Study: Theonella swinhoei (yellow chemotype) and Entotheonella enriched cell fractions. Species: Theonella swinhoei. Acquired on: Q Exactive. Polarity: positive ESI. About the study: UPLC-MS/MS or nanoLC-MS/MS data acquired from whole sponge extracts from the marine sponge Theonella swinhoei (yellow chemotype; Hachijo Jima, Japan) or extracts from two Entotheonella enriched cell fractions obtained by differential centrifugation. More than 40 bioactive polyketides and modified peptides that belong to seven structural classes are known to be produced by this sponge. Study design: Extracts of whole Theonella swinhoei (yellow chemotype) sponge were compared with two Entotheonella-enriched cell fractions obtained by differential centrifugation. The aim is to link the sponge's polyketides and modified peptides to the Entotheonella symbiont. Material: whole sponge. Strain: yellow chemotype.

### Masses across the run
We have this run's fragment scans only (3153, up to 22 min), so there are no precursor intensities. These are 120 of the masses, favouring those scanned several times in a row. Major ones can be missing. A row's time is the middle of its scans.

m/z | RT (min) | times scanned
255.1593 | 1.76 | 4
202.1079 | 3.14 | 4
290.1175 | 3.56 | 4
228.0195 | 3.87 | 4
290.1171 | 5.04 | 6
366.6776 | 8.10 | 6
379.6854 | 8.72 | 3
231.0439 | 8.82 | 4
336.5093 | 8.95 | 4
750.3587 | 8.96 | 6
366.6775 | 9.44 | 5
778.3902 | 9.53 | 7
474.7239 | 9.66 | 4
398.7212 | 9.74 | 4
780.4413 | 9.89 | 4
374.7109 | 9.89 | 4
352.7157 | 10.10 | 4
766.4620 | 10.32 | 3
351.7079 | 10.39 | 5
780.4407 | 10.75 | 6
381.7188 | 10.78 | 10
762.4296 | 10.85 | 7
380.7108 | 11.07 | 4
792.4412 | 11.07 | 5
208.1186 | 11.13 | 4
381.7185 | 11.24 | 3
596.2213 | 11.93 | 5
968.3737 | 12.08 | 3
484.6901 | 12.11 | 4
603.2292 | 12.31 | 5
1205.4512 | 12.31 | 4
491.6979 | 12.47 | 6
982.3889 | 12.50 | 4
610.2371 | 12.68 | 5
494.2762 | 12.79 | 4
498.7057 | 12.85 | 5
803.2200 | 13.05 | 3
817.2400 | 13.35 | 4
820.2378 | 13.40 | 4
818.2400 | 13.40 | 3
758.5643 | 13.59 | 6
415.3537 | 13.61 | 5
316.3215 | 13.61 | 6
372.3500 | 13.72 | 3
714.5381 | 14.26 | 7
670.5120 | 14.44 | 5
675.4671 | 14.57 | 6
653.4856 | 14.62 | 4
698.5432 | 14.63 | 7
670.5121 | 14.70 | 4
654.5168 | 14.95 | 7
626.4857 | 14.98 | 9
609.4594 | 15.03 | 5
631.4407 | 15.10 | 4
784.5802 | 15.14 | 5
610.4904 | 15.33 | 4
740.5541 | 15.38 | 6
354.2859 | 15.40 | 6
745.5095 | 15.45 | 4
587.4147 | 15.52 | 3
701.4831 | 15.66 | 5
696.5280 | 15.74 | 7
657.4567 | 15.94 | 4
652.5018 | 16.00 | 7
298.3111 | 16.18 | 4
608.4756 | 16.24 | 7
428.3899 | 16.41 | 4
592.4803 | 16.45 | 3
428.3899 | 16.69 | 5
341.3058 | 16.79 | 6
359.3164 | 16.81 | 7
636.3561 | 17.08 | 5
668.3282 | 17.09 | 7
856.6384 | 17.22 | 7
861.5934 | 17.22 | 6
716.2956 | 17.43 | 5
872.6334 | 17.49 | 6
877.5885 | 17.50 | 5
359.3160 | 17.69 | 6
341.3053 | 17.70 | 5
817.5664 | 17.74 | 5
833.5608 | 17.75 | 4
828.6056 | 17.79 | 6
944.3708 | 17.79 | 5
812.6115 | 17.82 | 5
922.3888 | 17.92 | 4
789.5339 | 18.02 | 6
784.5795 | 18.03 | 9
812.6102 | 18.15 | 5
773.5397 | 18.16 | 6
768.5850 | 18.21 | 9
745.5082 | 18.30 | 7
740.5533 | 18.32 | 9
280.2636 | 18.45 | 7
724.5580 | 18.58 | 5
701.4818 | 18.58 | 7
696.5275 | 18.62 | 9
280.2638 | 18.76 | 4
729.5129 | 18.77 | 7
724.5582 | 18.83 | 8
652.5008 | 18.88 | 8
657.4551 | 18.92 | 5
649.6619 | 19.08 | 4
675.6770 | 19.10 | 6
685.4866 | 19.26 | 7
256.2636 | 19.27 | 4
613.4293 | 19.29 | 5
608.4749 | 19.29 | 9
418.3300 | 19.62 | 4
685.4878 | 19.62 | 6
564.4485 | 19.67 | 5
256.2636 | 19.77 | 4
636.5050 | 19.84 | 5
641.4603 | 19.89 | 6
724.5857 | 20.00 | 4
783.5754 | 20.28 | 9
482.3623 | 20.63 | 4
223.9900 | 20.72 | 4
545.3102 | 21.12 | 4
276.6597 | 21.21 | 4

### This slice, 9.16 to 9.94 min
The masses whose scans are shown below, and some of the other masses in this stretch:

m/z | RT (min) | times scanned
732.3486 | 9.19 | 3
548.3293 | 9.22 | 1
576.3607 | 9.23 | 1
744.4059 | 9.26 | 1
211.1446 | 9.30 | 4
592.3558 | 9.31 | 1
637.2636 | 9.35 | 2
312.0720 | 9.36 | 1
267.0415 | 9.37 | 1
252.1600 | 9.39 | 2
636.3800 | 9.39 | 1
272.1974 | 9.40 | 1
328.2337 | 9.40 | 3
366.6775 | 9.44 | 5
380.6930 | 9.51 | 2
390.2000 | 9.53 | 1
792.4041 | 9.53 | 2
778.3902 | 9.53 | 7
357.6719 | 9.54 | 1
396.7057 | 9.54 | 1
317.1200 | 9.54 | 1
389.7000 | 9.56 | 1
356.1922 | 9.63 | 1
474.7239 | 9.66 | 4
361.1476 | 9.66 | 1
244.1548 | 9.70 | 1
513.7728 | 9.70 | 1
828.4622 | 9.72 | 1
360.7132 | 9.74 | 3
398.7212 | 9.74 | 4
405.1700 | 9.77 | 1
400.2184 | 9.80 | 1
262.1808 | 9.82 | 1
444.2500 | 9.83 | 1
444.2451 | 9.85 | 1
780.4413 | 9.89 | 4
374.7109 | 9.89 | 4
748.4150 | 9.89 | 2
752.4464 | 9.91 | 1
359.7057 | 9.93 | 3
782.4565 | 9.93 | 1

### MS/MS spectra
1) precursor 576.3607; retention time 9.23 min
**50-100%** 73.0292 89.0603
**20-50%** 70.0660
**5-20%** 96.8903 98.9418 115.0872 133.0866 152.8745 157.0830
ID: Small ions: 133.0866 C6H13O3+, 115.0872 C5H11N2O+, 89.0603 C4H9O2+, 73.0292 C3H5O2+, 70.0660 C4H8N+. Commonly read as 89.0603 (polyethylene glycol unit), 70.0660 (proline immonium), though other structures fit. No formula scored well. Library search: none.

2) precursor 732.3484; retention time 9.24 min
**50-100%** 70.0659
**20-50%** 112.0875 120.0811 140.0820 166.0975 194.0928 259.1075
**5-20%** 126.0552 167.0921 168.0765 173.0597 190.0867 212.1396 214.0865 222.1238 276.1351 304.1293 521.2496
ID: Tentatively cyclotheonamide A, N=C(N)NCCCC1NC(=O)C2CCCN2C(=O)C(NC=O)CNC(=O)C=CC(Cc2ccc(O)cc2)NC(=O)C(Cc2ccccc2)NC(=O)C1=O or a related isomer (C36H45N9O8, [M+H]+). Likely class: Carboxylic acids and derivatives.
Ranked candidates for C36H45N9O8 [M+H]+: 0.35 cyclotheonamide A, N=C(N)NCCCC1NC(=O)C2CCCN2C(=O)C(NC=O)CNC(=O)C=CC(Cc2ccc(O)cc2)NC(=O)C(Cc2ccccc2)NC(=O)C1=O | 0.05 N=C(N)N1CCCC2NC(=O)C3CCCN3C(=O)C(NC=O)CNC(=O)C=CC(Cc3ccc(O)cc3)NC(=O)C(Cc3ccccc3)NC(=O)C21O | 0.03 NC1=NC(=O)C2(O)C(NC(=O)C3CCCN3C(=O)C(CNC(=O)CC3NC(Cc4ccccc4)C(=O)NC3Cc3ccc(O)cc3)NC=O)CCCN12 | 0.03 NC1=NC(=O)C2(O)C(NC(=O)C3CCCN3C(=O)C(CNC(=O)C=CC(Cc3ccc(O)cc3)NC(=O)C(N)Cc3ccccc3)NC=O)CCCN12 | 0.54 none of these
Peak assignments: 521.2496 = C22H33N8O7+ | 304.1293 = C15H18N3O4+ | 276.1351 = C14H18N3O3+ | 222.1238 = C11H16N3O2+ | 214.0865 = C13H12NO2+ | 212.1396 = C10H18N3O2+ | 194.0928 = C9H12N3O2+ | 190.0867 = C11H12NO2+ | 173.0597 = C11H9O2+ | 168.0765 = C7H10N3O2+ | 167.0921 = C6H15O5+ | 166.0975 = C8H12N3O+ | 140.0820 = C6H10N3O+ | 126.0552 = C6H8NO2+ | 120.0811 = C8H10N+ | 112.0875 = C5H10N3+ | 70.0659 = C4H8N+

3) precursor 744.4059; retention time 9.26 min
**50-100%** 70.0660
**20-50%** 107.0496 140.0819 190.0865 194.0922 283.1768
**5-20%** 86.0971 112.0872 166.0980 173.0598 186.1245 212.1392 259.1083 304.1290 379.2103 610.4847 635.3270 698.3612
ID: Small ions: 166.0980 C8H12N3O+, 140.0819 C6H10N3O+, 112.0872 C5H10N3+, 107.0496 C7H7O+, 86.0971 C5H12N+, 70.0660 C4H8N+. Commonly read as 70.0660 (proline immonium), though other structures fit. No formula scored well. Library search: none.

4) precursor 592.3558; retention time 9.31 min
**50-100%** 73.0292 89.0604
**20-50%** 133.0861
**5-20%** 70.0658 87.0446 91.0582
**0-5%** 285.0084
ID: Likely formula C25H50O14 ([M+NH4]+, ion C25H54NO14+). Likely class: Carboxylic acids and derivatives.
Ranked candidates for C25H50O14 [M+NH4]+: 0.19 O=COCCOCCOCCOCCOCCOCCOCCOCCOCCOCCOCCOCCO (in silico) | 0.05 COC(=O)COCCOCCOCCOCCOCCOCCOCCOCCOCCOCCOCCO | 0.04 O=C(O)CCOCCOCCOCCOCCOCCOCCOCCOCCOCCOCCOCCO | 0.72 none of these
Peak assignments: 133.0861 = C6H13O3+ | 89.0604 = C4H9O2+ | 87.0446 = C4H7O2+ | 73.0292 = C3H5O2+

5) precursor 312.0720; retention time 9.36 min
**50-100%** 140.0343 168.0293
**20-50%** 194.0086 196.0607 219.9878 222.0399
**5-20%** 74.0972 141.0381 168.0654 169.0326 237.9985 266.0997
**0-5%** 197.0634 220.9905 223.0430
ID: Best ion formula, uncertain: C13H14NO8+.
Peak assignments: 222.0399 = C10H8NO5+ loss of C3H6O3 | 196.0607 = C9H10NO4+ | 168.0654 = C8H10NO3+ | 168.0293 = C7H6NO4+ | 140.0343 = C6H6NO3+

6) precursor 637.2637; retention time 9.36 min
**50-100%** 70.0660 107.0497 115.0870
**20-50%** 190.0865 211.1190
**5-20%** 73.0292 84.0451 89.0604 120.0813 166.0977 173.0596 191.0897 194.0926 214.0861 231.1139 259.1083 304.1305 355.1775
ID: Small ions: 166.0977 C8H12N3O+, 120.0813 C8H10N+, 115.0870 C5H11N2O+, 107.0497 C7H7O+, 89.0604 C4H9O2+, 84.0451 C4H6NO+, 73.0292 C3H5O2+, 70.0660 C4H8N+. Commonly read as 120.0813 (phenylalanine immonium), 70.0660 (proline immonium), though other structures fit. No formula scored well. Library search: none.

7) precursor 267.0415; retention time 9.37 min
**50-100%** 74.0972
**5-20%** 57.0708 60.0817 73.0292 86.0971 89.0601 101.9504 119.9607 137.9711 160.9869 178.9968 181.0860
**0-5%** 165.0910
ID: Small ions: 73.0292 C3H5O2+. No formula scored well. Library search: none.

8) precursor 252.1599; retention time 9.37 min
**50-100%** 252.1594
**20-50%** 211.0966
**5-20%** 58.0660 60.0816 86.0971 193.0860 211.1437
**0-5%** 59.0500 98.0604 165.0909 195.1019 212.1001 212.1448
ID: Best ion formula, uncertain: C14H22NO3+.

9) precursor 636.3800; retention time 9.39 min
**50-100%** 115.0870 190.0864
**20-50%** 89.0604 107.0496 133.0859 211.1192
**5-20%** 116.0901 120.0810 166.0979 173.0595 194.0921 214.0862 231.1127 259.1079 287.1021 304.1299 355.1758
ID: Small ions: 166.0979 C8H12N3O+, 120.0810 C8H10N+, 115.0870 C5H11N2O+, 107.0496 C7H7O+, 89.0604 C4H9O2+. Commonly read as 89.0604 (polyethylene glycol unit), though other structures fit. No formula scored well. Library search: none.

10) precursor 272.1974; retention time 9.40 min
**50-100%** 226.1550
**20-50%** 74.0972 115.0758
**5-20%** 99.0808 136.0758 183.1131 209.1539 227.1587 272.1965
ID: Mass differences fit C2H6O to 226.1550. Small ions: 115.0758 C6H11O2+, 99.0808 C6H11O+, 74.0972 C4H12N+. Ranked ion formulas (unconfirmed): C13H26N3O3+, score 0.47. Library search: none.

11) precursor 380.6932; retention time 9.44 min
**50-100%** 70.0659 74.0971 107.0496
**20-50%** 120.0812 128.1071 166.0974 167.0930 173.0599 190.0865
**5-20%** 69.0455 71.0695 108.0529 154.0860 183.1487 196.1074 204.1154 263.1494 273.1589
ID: Small ions: 166.0974 C8H12N3O+, 120.0812 C8H10N+, 107.0496 C7H7O+, 74.0971 C4H12N+, 70.0659 C4H8N+, 69.0455 C3H5N2+. Commonly read as 120.0812 (phenylalanine immonium), 70.0659 (proline immonium), though other structures fit. No formula scored well. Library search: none.

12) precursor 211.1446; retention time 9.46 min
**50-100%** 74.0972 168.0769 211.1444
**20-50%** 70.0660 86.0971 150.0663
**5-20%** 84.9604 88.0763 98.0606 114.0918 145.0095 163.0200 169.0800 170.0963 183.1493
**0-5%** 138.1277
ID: Likely formula C11H18N2O2 ([M+H]+, ion C11H19N2O2+). Likely class: Carboxylic acids and derivatives.
Peak assignments: 211.1444 = precursor | 183.1493 = C10H19N2O+ loss of CO | 138.1277 = C9H16N+ loss of C2H3NO2 | 114.0918 = C6H12NO+ loss of C5H7NO | 98.0606 = C5H8NO+ | 88.0763 = C4H10NO+ | 86.0971 = C5H12N+ | 74.0972 = C4H12N+ | 70.0660 = C4H8N+

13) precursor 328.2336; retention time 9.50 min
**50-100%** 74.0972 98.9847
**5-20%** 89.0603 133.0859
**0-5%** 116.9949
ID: Best ion formula, uncertain: C14H34NO7+. Some main peaks are unassigned, so the spectrum may be mixed.

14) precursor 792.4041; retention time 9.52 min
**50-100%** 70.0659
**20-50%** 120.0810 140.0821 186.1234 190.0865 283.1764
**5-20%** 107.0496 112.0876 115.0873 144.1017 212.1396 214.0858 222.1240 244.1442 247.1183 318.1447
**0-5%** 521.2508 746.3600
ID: Small ions: 140.0821 C6H10N3O+, 120.0810 C8H10N+, 115.0873 C5H11N2O+, 112.0876 C5H10N3+, 107.0496 C7H7O+, 70.0659 C4H8N+. Commonly read as 120.0810 (phenylalanine immonium), 70.0659 (proline immonium), though other structures fit. No formula scored well. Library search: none.

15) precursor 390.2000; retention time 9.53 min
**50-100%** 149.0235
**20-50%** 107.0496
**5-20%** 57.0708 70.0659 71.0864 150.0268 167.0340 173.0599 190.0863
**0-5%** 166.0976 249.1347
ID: Small ions: 107.0496 C7H7O+, 71.0864 C5H11+, 70.0659 C4H8N+. No formula scored well. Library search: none.

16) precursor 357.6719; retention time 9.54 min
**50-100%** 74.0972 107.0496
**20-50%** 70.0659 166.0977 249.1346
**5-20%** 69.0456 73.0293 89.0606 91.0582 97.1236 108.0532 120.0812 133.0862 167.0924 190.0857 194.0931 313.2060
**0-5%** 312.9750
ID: Small ions: 133.0862 C6H13O3+, 120.0812 C8H10N+, 107.0496 C7H7O+, 89.0606 C4H9O2+, 74.0972 C4H12N+, 73.0293 C3H5O2+, 70.0659 C4H8N+, 69.0456 C3H5N2+. Commonly read as 70.0659 (proline immonium), though other structures fit. No formula scored well. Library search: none.

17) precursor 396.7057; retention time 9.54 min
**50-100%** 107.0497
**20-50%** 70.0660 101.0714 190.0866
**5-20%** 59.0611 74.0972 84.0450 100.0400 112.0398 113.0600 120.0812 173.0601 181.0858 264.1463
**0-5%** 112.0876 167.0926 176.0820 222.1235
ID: Small ions: 120.0812 C8H10N+, 113.0600 C6H9O2+, 112.0398 C5H6NO2+, 107.0497 C7H7O+, 101.0714 C4H9N2O+, 100.0400 C4H6NO2+, 84.0450 C4H6NO+, 74.0972 C4H12N+, 70.0660 C4H8N+, 59.0611 C2H7N2+. Commonly read as 120.0812 (phenylalanine immonium), 70.0660 (proline immonium), though other structures fit. No formula scored well. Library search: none.

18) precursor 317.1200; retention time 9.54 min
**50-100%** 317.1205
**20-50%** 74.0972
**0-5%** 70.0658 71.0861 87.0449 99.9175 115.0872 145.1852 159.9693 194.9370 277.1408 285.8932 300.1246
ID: Small ions: 115.0872 C5H11N2O+, 87.0449 C4H7O2+, 74.0972 C4H12N+, 71.0861 C5H11+, 70.0658 C4H8N+. No formula scored well. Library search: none.

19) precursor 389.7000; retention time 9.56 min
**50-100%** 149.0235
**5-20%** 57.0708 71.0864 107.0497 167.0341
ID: Small ions: 107.0497 C7H7O+, 71.0864 C5H11+. No formula scored well. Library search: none.

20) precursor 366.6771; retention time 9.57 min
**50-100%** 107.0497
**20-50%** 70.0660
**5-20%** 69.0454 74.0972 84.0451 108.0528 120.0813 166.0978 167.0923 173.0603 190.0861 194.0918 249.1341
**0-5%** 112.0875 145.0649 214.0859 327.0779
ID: Small ions: 166.0978 C8H12N3O+, 120.0813 C8H10N+, 107.0497 C7H7O+, 84.0451 C4H6NO+, 74.0972 C4H12N+, 70.0660 C4H8N+, 69.0454 C3H5N2+. Commonly read as 70.0660 (proline immonium), though other structures fit. No formula scored well. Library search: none.

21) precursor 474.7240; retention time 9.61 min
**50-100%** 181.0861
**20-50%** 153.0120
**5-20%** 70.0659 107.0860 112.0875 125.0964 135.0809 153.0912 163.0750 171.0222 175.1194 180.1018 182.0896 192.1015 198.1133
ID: Small ions: 135.0809 C9H11O+, 125.0964 C8H13O+, 112.0875 C5H10N3+, 107.0860 C8H11+, 70.0659 C4H8N+. No formula scored well. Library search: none.

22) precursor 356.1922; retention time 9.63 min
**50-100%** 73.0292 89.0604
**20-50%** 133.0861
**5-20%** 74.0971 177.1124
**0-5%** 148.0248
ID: Likely formula C14H26O9 ([M+NH4]+, ion C14H30NO9+).
Ranked candidates for C14H26O9 [M+NH4]+: 0.34 O=C(O)CCOCCOCCOCCOCCOCCC(=O)O | 0.06 O=COCCOCCOCCOCCOCCOCCOC=O (in silico) | 0.60 none of these
Peak assignments: 177.1124 = C8H17O4+ | 133.0861 = C6H13O3+ | 89.0604 = C4H9O2+ | 73.0292 = C3H5O2+

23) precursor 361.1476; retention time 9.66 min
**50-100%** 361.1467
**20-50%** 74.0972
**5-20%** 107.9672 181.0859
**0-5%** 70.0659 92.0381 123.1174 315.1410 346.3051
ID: Appears at about the same time as scan 22, and the two masses fit one molecule, C14H26O9, as [M+NH4]+ there and [M+Na]+ here. That would make the ion C14H26NaO9+.

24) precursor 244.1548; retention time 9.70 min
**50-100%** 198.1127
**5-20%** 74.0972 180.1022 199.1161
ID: The ion is C12H22NO4+.
Peak assignments: 198.1127 = C10H16NO3+ loss of C2H6O | 180.1022 = C10H14NO2+ | 74.0972 = C4H12N+

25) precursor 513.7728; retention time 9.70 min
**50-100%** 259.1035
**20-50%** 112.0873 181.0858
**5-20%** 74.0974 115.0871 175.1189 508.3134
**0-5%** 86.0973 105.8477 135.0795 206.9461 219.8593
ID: Small ions: 115.0871 C5H11N2O+, 112.0873 C5H10N3+, 74.0974 C4H12N+. No formula scored well. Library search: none.

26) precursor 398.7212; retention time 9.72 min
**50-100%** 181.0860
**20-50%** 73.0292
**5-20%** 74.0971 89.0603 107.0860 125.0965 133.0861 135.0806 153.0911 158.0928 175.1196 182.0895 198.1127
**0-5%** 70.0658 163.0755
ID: Small ions: 158.0928 C6H12N3O2+, 125.0965 C8H13O+, 107.0860 C8H11+, 89.0603 C4H9O2+, 74.0971 C4H12N+, 73.0292 C3H5O2+. No formula scored well. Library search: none.

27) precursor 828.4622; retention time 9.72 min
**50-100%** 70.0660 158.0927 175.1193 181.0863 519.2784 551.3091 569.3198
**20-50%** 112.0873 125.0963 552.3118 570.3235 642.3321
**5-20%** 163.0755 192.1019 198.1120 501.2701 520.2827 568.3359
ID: Small ions: 158.0927 C6H12N3O2+, 125.0963 C8H13O+, 112.0873 C5H10N3+, 70.0660 C4H8N+. Commonly read as 70.0660 (proline immonium), though other structures fit. No formula scored well. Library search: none.

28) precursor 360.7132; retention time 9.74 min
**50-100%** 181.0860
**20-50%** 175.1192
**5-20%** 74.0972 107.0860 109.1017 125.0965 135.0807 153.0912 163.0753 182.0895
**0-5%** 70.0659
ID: Small ions: 135.0807 C9H11O+, 125.0965 C8H13O+, 109.1017 C8H13+, 107.0860 C8H11+, 74.0972 C4H12N+. No formula scored well. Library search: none.

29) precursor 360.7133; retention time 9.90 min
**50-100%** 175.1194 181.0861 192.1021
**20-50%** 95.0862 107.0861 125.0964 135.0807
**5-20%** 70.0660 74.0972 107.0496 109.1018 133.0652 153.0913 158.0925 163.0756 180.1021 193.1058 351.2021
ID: Small ions: 158.0925 C6H12N3O2+, 135.0807 C9H11O+, 125.0964 C8H13O+, 109.1018 C8H13+, 107.0861 C8H11+, 107.0496 C7H7O+, 95.0862 C7H11+, 74.0972 C4H12N+, 70.0660 C4H8N+. Commonly read as 70.0660 (proline immonium), though other structures fit. No formula scored well. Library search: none.

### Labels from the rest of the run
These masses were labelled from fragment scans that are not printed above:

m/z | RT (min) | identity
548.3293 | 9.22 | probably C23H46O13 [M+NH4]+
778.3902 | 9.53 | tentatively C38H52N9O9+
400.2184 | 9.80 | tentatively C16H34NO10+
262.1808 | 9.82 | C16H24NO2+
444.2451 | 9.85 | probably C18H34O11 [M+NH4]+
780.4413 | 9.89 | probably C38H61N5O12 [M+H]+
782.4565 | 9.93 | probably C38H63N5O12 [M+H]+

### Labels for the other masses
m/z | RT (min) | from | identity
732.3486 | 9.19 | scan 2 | tentatively cyclotheonamide A or an isomer, C36H45N9O8 [M+H]+
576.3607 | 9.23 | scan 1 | no label
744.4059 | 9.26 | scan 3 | no label
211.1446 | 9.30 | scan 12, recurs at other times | probably C11H18N2O2 [M+H]+ (perhaps background, or a peak's tail)
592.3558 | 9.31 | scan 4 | probably C25H50O14 [M+NH4]+
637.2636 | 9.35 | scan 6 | no label
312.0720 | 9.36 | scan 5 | tentatively C13H14NO8+
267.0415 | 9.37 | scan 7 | no label
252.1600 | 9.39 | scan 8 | tentatively C14H22NO3+
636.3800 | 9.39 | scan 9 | no label
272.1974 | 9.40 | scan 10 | no label
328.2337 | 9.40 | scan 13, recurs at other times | tentatively C14H34NO7+ (the spectrum may be mixed) (perhaps background, or a peak's tail)
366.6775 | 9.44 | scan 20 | no label
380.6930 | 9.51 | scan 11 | no label
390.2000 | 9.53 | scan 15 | no label
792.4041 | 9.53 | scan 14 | no label
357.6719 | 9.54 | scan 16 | no label
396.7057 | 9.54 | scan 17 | no label
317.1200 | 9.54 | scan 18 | no label
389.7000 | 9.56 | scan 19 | no label
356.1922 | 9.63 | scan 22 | probably C14H26O9 [M+NH4]+
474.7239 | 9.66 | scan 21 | no label
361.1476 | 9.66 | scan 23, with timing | probably [M+Na]+ of the molecule that gives 356.1922 (C14H26O9)
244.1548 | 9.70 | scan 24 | C12H22NO4+
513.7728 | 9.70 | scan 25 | no label
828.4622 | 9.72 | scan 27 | no label
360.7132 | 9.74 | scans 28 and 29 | no label
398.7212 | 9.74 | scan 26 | no label
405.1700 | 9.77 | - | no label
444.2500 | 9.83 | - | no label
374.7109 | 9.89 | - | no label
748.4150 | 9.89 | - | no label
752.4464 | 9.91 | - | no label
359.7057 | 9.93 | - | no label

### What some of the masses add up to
- At 9.63 min, 2 masses probably come from one molecule, C14H26O9: 356.1922 [M+NH4]+ and 361.1476 [M+Na]+.